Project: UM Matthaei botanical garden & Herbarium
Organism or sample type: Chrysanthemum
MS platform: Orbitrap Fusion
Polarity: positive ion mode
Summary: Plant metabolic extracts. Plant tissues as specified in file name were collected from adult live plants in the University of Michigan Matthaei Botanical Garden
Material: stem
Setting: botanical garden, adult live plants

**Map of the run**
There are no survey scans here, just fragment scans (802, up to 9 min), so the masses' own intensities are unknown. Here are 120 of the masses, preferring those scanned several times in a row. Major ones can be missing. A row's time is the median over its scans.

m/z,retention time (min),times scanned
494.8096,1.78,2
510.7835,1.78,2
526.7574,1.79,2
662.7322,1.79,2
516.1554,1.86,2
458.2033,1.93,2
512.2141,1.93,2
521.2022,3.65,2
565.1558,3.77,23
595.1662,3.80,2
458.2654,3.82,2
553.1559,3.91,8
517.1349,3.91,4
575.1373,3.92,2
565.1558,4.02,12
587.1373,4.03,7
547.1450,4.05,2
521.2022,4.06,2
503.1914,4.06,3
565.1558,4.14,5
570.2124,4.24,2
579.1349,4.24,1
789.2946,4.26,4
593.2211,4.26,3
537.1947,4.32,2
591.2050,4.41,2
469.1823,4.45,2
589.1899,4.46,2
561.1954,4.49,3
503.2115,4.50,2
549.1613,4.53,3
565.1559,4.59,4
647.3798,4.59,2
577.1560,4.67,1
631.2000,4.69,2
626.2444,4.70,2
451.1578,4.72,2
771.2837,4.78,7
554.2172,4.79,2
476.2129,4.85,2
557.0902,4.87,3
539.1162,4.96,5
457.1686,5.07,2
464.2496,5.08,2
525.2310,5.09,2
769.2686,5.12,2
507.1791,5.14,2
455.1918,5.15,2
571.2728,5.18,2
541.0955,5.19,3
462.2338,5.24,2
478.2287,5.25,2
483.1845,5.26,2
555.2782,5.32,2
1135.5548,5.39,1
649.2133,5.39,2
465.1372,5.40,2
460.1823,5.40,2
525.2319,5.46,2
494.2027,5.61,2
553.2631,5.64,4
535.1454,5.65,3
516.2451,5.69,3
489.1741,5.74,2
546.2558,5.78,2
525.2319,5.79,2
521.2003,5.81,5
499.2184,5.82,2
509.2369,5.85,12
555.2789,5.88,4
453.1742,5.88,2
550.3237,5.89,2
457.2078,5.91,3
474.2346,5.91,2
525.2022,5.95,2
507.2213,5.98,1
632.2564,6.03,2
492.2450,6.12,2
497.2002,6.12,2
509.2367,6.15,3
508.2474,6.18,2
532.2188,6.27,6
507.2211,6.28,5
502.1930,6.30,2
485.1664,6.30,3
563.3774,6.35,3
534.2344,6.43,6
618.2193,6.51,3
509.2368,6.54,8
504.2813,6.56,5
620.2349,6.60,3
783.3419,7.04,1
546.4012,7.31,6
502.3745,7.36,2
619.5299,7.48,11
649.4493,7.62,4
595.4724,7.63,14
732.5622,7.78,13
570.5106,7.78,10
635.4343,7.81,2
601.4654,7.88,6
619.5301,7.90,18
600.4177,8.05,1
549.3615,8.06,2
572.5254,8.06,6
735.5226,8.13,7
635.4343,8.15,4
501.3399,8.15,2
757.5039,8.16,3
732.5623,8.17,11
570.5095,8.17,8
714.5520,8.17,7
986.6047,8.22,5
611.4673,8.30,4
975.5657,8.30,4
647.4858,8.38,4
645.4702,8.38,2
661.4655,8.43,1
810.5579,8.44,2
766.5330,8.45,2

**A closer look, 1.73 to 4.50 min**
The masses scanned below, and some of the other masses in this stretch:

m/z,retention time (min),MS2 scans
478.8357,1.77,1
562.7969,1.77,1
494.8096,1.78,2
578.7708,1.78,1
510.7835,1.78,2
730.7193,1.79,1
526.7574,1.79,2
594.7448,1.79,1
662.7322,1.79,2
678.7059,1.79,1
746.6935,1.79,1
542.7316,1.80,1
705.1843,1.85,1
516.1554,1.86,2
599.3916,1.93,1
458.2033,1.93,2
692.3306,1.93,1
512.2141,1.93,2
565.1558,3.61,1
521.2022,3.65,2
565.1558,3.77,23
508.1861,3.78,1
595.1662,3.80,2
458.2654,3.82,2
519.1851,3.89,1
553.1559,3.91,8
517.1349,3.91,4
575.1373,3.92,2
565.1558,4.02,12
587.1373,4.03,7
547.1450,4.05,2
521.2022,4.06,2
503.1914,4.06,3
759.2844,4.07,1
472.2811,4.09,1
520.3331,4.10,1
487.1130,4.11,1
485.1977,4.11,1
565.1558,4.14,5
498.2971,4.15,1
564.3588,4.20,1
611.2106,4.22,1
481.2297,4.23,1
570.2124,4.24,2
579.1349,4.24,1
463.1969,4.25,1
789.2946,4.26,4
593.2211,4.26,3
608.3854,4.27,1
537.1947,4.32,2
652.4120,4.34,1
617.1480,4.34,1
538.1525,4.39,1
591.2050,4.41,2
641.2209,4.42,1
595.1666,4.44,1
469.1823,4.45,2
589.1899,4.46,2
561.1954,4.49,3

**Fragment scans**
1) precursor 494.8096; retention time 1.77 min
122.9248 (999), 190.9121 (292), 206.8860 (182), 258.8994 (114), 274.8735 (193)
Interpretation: Reads as inorganic or metal-containing ion. Estimated probability 0.80.

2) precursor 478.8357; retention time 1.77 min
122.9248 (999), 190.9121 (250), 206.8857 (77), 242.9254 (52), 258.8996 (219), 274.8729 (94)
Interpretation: Reads as inorganic or metal-containing ion. Estimated probability 0.80.

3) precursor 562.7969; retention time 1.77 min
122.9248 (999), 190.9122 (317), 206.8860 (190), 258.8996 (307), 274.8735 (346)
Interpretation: Reads as inorganic or metal-containing ion. Estimated probability 0.80.

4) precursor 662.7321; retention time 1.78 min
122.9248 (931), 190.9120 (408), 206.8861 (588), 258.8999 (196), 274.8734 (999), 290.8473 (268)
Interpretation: Reads as inorganic or metal-containing ion. Estimated probability 0.80.

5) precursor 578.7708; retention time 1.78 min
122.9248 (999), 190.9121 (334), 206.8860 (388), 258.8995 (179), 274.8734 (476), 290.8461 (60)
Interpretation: Reads as inorganic or metal-containing ion. Estimated probability 0.80.

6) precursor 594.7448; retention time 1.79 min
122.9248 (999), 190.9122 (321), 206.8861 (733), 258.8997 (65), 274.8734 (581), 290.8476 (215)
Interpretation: Reads as inorganic or metal-containing ion. Estimated probability 0.80.

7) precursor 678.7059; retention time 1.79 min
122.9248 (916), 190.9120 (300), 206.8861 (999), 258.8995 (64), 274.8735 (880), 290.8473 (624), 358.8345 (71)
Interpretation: Reads as inorganic or metal-containing ion. Estimated probability 0.80.

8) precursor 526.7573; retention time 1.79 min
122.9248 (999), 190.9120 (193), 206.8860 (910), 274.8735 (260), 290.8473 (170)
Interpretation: Reads as inorganic or metal-containing ion. Estimated probability 0.80.

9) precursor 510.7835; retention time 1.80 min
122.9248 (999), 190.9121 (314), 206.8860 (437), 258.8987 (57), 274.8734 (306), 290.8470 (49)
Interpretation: Reads as inorganic or metal-containing ion. Estimated probability 0.80.

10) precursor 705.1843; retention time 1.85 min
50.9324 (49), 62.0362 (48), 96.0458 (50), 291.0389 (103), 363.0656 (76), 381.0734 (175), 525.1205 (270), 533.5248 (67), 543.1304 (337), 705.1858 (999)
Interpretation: Mass differences fit C6H10O5 to 543.1304, C6H12O6 to 525.1205. Likely formula C27H38O20 ([M+Na]+, ion C27H38NaO20+). This scan alone may not settle the call. Estimated probability 0.90.

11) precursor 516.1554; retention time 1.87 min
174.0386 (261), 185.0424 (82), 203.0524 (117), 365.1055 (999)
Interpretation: Ranked ion formulas (unconfirmed): C26H25F3N3O3S+ 0.52. Top candidate: [M+H]+ of C26H24F3N3O3S. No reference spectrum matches.

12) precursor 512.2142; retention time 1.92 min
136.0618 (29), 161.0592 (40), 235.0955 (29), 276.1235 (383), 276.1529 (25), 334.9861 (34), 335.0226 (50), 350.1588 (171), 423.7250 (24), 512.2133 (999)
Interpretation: Ion formula probably C24H34NO11+. This scan alone may not settle the call. Estimated probability 0.69.

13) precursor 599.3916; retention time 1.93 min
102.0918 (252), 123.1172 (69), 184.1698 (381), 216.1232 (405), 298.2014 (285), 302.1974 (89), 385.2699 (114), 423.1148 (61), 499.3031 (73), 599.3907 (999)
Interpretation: Low-mass fragments fit 123.1172 C9H15+, 102.0918 C5H12NO+. Ranked ion formulas (unconfirmed): C31H55N2O9+ 0.17. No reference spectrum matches.

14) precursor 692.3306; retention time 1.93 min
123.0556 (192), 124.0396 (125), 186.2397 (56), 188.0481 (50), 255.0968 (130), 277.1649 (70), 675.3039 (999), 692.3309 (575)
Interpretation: Mass differences fit NH3 to 675.3039. Low-mass fragments fit 124.0396 C6H6NO2+, 123.0556 C6H7N2O+. Ranked ion formulas (unconfirmed): C39H47N3NaO7+ 0.49; C41H46N3O7+ 0.22; C39H45F3N3O5+ 0.09. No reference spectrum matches.

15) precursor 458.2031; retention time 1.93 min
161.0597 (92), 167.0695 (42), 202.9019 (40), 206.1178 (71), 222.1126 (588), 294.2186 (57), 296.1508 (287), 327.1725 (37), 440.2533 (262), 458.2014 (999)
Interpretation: Mass differences fit C6H10O5 to 296.1508. Fragment formulas: 296.1508 C15H22NO5+, 222.1126 C12H16NO3+, 206.1178 C12H16NO2+, 167.0695 C9H11O3+, 161.0597 C10H9O2+. Ion formula probably C21H32NO10+. Estimated probability 0.61.

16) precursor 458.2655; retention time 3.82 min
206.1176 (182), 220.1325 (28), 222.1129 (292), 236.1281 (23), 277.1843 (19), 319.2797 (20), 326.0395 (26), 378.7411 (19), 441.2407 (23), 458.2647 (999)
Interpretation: Assigned ions: 441.2407 C25H33N2O5+, 222.1129 C12H16NO3+, 220.1325 C13H18NO2+, 206.1176 C12H16NO2+. Likely formula C25H35N3O5 ([M+H]+, ion C25H36N3O5+). Estimated probability 0.83.
Structure candidates for C25H35N3O5 [M+H]+, most likely first:
O=C(CCc1ccc(O)c(O)c1)NCCCCNCCCNC(=O)CCc1ccc(O)cc1 (in silico): 7%
O=C(CCc1ccc(O)c(O)c1)NCCCCNCCCNC(=O)CCc1cccc(O)c1 (in silico): 3%
O=C(CCc1ccc(O)cc1)NCCCCNCCCNC(=O)CCc1ccc(O)c(O)c1 (in silico): 3%
none of these: 87%

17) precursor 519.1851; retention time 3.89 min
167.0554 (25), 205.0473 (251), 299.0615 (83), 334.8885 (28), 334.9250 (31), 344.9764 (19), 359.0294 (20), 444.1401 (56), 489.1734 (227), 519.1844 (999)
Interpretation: Mass differences fit CH2O to 489.1734. Ion formula probably C26H31O11+. This scan alone may not settle the call.

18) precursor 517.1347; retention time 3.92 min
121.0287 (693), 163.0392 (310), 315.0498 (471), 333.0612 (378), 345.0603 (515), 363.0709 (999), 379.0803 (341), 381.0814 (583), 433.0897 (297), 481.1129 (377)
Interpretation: Assigned ions: 363.0709 C17H15O9+, 121.0287 C7H5O2+. Ion formula C25H25O12+; adduct and structure open. Estimated probability 0.99.

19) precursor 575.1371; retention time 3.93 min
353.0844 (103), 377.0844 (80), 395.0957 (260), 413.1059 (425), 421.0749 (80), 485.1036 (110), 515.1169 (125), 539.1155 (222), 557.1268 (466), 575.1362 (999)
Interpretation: Peaks explained: 557.1268 C25H26NaO13+, 485.1036 C22H22NaO11+, 413.1059 C16H22NaO11+. Likely formula C25H28O14 ([M+Na]+, ion C25H28NaO14+). Estimated probability 0.97.

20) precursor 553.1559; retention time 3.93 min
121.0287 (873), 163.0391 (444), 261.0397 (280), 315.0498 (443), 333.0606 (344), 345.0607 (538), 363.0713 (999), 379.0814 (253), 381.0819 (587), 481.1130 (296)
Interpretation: Elutes with scan 19, and the two masses fit one molecule, C25H28O14, as [M+Na]+ there and [M+H]+ here. That would make the ion C25H29O14+.

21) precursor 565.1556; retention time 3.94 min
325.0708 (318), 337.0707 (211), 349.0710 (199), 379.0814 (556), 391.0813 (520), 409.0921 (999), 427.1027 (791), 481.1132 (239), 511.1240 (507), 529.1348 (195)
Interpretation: Peaks explained: 511.1240 C26H23O11+, 427.1027 C22H19O9+, 325.0708 C18H13O6+. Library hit: Isoschaftoside; C26H28O14; [M+H]+; O=c1cc(-c2ccc(O)cc2)oc2c(C3OC(CO)C(O)C(O)C3O)c(O)c(C3OCC(O)C(O)C3O)c(O)c12. Alternative with the same formula: Schaftoside (O=c1cc(-c2ccc(O)cc2)oc2c(C3OCC(O)C(O)C3O)c(O)c(C3OC(CO)C(O)C(O)C3O)c(O)c12).

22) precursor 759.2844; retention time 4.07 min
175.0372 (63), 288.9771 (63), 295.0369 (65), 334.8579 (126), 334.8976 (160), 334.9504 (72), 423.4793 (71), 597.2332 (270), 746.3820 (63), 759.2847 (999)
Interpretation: Mass differences fit C6H10O5 to 597.2332. Ion formula probably C36H48NaO16+.

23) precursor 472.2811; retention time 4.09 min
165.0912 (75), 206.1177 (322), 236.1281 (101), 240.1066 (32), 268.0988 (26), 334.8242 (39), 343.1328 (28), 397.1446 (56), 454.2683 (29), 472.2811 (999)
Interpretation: Ion formula probably C26H38N3O5+. Another ion of the same compound would help confirm this. Estimated probability 0.64.

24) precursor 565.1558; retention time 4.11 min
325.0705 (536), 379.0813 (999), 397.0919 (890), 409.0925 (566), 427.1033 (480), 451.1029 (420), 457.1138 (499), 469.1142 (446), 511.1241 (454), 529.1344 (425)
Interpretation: Mass differences fit 2 H2O to 529.1344, 3 H2O to 511.1241. Peaks explained: 397.0919 C21H17O8+, 325.0705 C18H13O6+. Ion formula C26H29O14+; adduct and structure open. Estimated probability 1.00.

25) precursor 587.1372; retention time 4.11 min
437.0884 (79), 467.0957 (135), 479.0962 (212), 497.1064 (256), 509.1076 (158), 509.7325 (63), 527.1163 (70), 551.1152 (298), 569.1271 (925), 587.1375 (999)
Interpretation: Appears at about the same time as scan 21, and together they fit one molecule, C26H28O14, as [M+H]+ there and [M+Na]+ here. Going by this scan only: Mass differences fit H2O to 569.1271, 2 H2O to 551.1152. [M+Na]+ of C26H28O14; best candidate, uncertain: Schaftoside, O=c1cc(-c2ccc(O)cc2)oc2c(C3OCC(O)C(O)C3O)c(O)c(C3OC(CO)C(O)C(O)C3O)c(O)c12. Estimated probability 0.61. Class: Flavonoids.
Structure candidates for C26H28O14 [M+Na]+, most likely first:
Schaftoside, O=c1cc(-c2ccc(O)cc2)oc2c(C3OCC(O)C(O)C3O)c(O)c(C3OC(CO)C(O)C(O)C3O)c(O)c12: 61%
Isoschaftoside, O=c1cc(-c2ccc(O)cc2)oc2c(C3OC(CO)C(O)C(O)C3O)c(O)c(C3OCC(O)C(O)C3O)c(O)c12: 11%
COc1ccc(-c2cc(=O)c3c(O)c(C4OCC(O)C(O)C4O)c(O)c(C4OCC(O)C(O)C4O)c3o2)cc1O: 3%
none of these: 25%

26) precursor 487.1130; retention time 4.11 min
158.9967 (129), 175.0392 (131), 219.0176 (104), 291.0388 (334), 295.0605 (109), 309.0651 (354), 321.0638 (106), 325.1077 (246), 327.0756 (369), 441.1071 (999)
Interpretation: Mass differences fit CH2O2 to 441.1071. Ranked ion formulas (unconfirmed): C18H23N4O10S+ 0.32. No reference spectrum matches.

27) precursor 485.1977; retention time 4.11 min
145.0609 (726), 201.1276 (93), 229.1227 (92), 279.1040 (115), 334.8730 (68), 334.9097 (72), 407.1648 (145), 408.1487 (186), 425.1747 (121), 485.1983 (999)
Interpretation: Ion formula probably C21H34NaO11+. This scan alone may not settle the call.

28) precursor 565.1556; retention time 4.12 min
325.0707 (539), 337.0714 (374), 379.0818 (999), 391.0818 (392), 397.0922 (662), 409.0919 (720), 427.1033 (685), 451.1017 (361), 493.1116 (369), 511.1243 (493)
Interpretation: Mass differences fit 3 H2O to 511.1243. Assigned product ions: 511.1243 C26H23O11+, 493.1116 C26H21O10+, 427.1033 C22H19O9+, 397.0922 C21H17O8+, 337.0714 C19H13O6+, 325.0707 C18H13O6+. Ion formula C26H29O14+; adduct and structure open. Estimated probability 1.00.

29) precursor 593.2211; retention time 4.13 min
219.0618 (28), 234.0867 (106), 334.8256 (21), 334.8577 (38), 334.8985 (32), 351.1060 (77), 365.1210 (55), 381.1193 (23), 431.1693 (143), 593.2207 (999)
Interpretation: Mass differences fit C6H10O5 to 431.1693. Tentatively COc1cc(C(O)C(CO)Oc2c(OC)cc(CCCO)cc2OC)ccc1OC1OC(CO)C(O)C(O)C1O or a related isomer (C27H38O13, [M+Na]+). Estimated probability 0.52.
Structure candidates for C27H38O13 [M+Na]+, most likely first:
COc1cc(C(O)C(CO)Oc2c(OC)cc(CCCO)cc2OC)ccc1OC1OC(CO)C(O)C(O)C1O: 43%
none of these: 57%

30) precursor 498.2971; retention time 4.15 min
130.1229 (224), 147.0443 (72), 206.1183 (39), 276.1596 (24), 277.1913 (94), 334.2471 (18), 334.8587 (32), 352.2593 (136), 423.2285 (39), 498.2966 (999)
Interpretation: Low-mass fragments fit 130.1229 C7H16NO+. Ranked ion formulas (unconfirmed): C28H40N3O5+ 0.13. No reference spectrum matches.

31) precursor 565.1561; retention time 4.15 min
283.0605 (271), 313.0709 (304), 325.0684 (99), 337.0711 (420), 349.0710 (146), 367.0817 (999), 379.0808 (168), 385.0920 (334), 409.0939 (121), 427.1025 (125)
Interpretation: Mass differences fit C6H12O6 to 385.0920. Assigned product ions: 385.0920 C20H17O8+, 367.0817 C20H15O7+, 337.0711 C19H13O6+. Tentatively O=c1cc(-c2ccc(O)cc2)oc2cc(OC3OC(CO)C(O)C(O)C3O)c(C3OCC(O)C(O)C3O)c(O)c12 or a related isomer (C26H28O14, [M+H]+). Estimated probability 0.52. Class: Flavonoids.

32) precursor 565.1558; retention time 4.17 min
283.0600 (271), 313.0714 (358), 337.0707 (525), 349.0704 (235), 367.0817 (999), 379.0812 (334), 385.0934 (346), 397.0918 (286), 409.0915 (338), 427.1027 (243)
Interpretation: Mass differences fit C6H12O6 to 385.0934. Likely formula C26H28O14 ([M+H]+, ion C26H29O14+). This scan alone may not settle the call. Estimated probability 0.88.
Structure candidates for C26H28O14 [M+H]+, most likely first:
O=c1cc(-c2ccc(O)cc2)oc2c(C3OC(CO)C(O)C(O)C3OC3OCC(O)C(O)C3O)c(O)cc(O)c12: 27%
Isovitexin 2''-O-arabinoside, O=c1cc(-c2ccc(O)cc2)oc2cc(O)c(C3OC(CO)C(O)C(O)C3OC3OCC(O)C(O)C3O)c(O)c12: 10%
none of these: 63%

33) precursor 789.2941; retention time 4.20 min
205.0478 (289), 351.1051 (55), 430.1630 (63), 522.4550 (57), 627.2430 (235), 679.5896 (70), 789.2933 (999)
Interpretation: Mass differences fit C6H10O5 to 627.2430. Fragments: 351.1051 C15H20NaO8+, 205.0478 C9H10NaO4+. Ion formula probably C37H50NaO17+. Estimated probability 0.56.

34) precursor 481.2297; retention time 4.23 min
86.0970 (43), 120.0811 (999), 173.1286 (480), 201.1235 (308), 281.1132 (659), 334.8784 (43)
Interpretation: Assigned product ions: 281.1132 C13H17N2O5+, 120.0811 C8H10N+. Likely formula C22H32N4O8 ([M+H]+, ion C22H33N4O8+). Estimated probability 0.99.
Structure candidates for C22H32N4O8 [M+H]+, most likely first:
CC(C)CC(NC(=O)C(N)CO)C(=O)NC(Cc1ccccc1)C(=O)NC(CC(=O)O)C(=O)O (in silico): 15%
CCC(C)C(NC(=O)C(N)CO)C(=O)NC(Cc1ccccc1)C(=O)NC(CC(=O)O)C(=O)O (in silico): 6%
none of these: 79%

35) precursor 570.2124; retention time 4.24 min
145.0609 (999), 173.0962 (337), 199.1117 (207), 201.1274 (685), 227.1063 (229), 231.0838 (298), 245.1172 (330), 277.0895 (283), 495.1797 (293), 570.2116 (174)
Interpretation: Mass differences fit C2H5NO2 to 495.1797. Low-mass fragments fit 145.0609 C5H9N2O3+. No formula scored well. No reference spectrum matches.

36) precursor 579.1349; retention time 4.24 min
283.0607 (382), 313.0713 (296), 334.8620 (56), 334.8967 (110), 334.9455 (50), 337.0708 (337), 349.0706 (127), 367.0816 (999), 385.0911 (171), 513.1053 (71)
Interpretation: Assigned product ions: 385.0911 C20H17O8+, 367.0816 C20H15O7+, 349.0706 C20H13O6+, 337.0708 C19H13O6+, 313.0713 C17H13O6+, 283.0607 C16H11O5+. Ion formula C26H27O15+; adduct and structure open. Estimated probability 0.99.

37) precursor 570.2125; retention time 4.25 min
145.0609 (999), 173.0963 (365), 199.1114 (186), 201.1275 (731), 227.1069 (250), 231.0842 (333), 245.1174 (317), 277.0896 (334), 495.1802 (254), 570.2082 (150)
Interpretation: Mass differences fit C2H5NO2 to 495.1802. Low-mass fragments fit 145.0609 C5H9N2O3+. No formula scored well. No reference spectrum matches.

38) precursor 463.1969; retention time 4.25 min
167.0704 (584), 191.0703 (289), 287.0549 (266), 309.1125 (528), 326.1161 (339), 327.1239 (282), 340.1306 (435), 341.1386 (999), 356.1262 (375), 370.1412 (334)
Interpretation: Assigned product ions: 341.1386 C20H21O5+, 191.0703 C11H11O3+, 167.0704 C9H11O3+. Ion formula C24H31O9+; adduct and structure open. Estimated probability 0.94.

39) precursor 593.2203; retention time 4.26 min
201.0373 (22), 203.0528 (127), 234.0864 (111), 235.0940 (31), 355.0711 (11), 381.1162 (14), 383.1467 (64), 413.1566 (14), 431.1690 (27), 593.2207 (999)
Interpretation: Mass differences fit C6H10O5 to 431.1690, C6H12O6 to 413.1566. Peaks explained: 383.1467 C20H24NaO6+, 235.0940 C11H16NaO4+, 203.0528 C6H12NaO6+, 201.0373 C6H10NaO6+. Tentatively Rourinoside, COc1cc(C(OC2OC(CO)C(O)C(O)C2O)C(CO)Oc2c(OC)cc(CCCO)cc2OC)ccc1O or a related isomer (C27H38O13, [M+Na]+). Estimated probability 0.52.
Structure candidates for C27H38O13 [M+Na]+, most likely first:
Rourinoside, COc1cc(C(OC2OC(CO)C(O)C(O)C2O)C(CO)Oc2c(OC)cc(CCCO)cc2OC)ccc1O: 42%
none of these: 58%

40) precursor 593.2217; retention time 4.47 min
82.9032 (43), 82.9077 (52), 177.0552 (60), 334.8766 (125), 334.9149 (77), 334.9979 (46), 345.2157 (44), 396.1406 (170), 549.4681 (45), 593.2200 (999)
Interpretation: Ion formula C27H38NaO13+; adduct and structure open. This scan alone may not settle the call.

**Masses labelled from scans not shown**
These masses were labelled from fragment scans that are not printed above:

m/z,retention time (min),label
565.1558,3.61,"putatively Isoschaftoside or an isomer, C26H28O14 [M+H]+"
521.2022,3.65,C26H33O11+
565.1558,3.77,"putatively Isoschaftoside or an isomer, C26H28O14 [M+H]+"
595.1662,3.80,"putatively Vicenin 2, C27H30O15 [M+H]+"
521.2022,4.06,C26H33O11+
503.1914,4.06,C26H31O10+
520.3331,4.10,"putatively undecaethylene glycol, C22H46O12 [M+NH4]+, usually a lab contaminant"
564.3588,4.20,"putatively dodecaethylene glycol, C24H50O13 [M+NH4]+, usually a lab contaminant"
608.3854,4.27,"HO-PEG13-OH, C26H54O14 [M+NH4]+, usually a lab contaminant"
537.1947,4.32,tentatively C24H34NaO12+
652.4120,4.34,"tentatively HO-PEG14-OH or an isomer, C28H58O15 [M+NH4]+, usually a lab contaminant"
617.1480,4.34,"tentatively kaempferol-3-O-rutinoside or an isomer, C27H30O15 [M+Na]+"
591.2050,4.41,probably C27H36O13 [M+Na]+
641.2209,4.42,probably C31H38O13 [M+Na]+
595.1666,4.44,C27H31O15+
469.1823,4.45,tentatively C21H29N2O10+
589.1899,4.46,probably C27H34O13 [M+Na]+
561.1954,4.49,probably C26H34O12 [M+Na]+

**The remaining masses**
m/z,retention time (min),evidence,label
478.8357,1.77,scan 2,probably an inorganic or metal-containing ion
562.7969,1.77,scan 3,probably an inorganic or metal-containing ion
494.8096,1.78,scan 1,probably an inorganic or metal-containing ion
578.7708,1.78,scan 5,probably an inorganic or metal-containing ion
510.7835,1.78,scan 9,probably an inorganic or metal-containing ion
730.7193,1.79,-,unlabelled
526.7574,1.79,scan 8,probably an inorganic or metal-containing ion
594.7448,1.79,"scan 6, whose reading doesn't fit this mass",unlabelled
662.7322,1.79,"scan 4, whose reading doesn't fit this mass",unlabelled
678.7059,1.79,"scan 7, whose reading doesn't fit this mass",unlabelled
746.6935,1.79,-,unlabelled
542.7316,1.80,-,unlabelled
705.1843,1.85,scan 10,probably C27H38O20 [M+Na]+
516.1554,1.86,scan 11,unlabelled
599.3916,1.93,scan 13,unlabelled
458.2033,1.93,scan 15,tentatively C21H32NO10+
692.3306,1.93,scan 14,unlabelled
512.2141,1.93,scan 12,tentatively C24H34NO11+
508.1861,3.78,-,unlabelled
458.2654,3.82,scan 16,probably C25H35N3O5 [M+H]+
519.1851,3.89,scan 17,tentatively C26H31O11+
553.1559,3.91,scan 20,probably C25H28O14 [M+H]+
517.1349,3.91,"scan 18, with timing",probably [M+H-2H2O]+ of the molecule that gives 553.1559 (C25H28O14)
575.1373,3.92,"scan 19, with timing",probably [M+Na]+ of the molecule that gives 553.1559 (C25H28O14)
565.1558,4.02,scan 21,"putatively Isoschaftoside or an isomer, C26H28O14 [M+H]+"
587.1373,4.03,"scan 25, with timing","tentatively Schaftoside, C26H28O14 [M+Na]+, though it may just be [M+Na]+ of the molecule that gives 565.1558 (putatively Isoschaftoside or an isomer)"
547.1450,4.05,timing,probably [M+H-H2O]+ of the molecule that gives 565.1558 (putatively Isoschaftoside or an isomer)
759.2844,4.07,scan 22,tentatively C36H48NaO16+
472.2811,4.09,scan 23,tentatively C26H38N3O5+
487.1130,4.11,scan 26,unlabelled
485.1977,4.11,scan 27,tentatively C21H34NaO11+
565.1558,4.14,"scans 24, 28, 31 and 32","tentatively O=c1cc(-c2ccc(O)cc2)oc2cc(OC3OC(CO)C(O)C(O)C3O)c(C3OCC(O)C(O)C3O)c(O)c12 or an isomer, C26H28O14 [M+H]+"
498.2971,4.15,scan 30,unlabelled
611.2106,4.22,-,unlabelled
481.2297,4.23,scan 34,probably C22H32N4O8 [M+H]+
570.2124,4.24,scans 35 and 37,unlabelled
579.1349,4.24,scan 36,C26H27O15+
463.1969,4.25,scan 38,C24H31O9+
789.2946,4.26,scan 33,tentatively C37H50NaO17+
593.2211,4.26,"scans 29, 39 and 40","tentatively COc1cc(C(O)C(CO)Oc2c(OC)cc(CCCO)cc2OC)ccc1OC1OC(CO)C(O)C(O)C1O or an isomer, C27H38O13 [M+Na]+"
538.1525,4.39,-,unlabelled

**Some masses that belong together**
- At 3.91 min, 3 masses probably come from one molecule, C25H28O14: 553.1559 [M+H]+, 575.1373 [M+Na]+ and 517.1349 [M+H-2H2O]+.
- At 4.02 min, 2 masses probably come from one molecule, putatively Isoschaftoside or an isomer (C26H28O14): 565.1558 [M+H]+ and 547.1450 [M+H-H2O]+.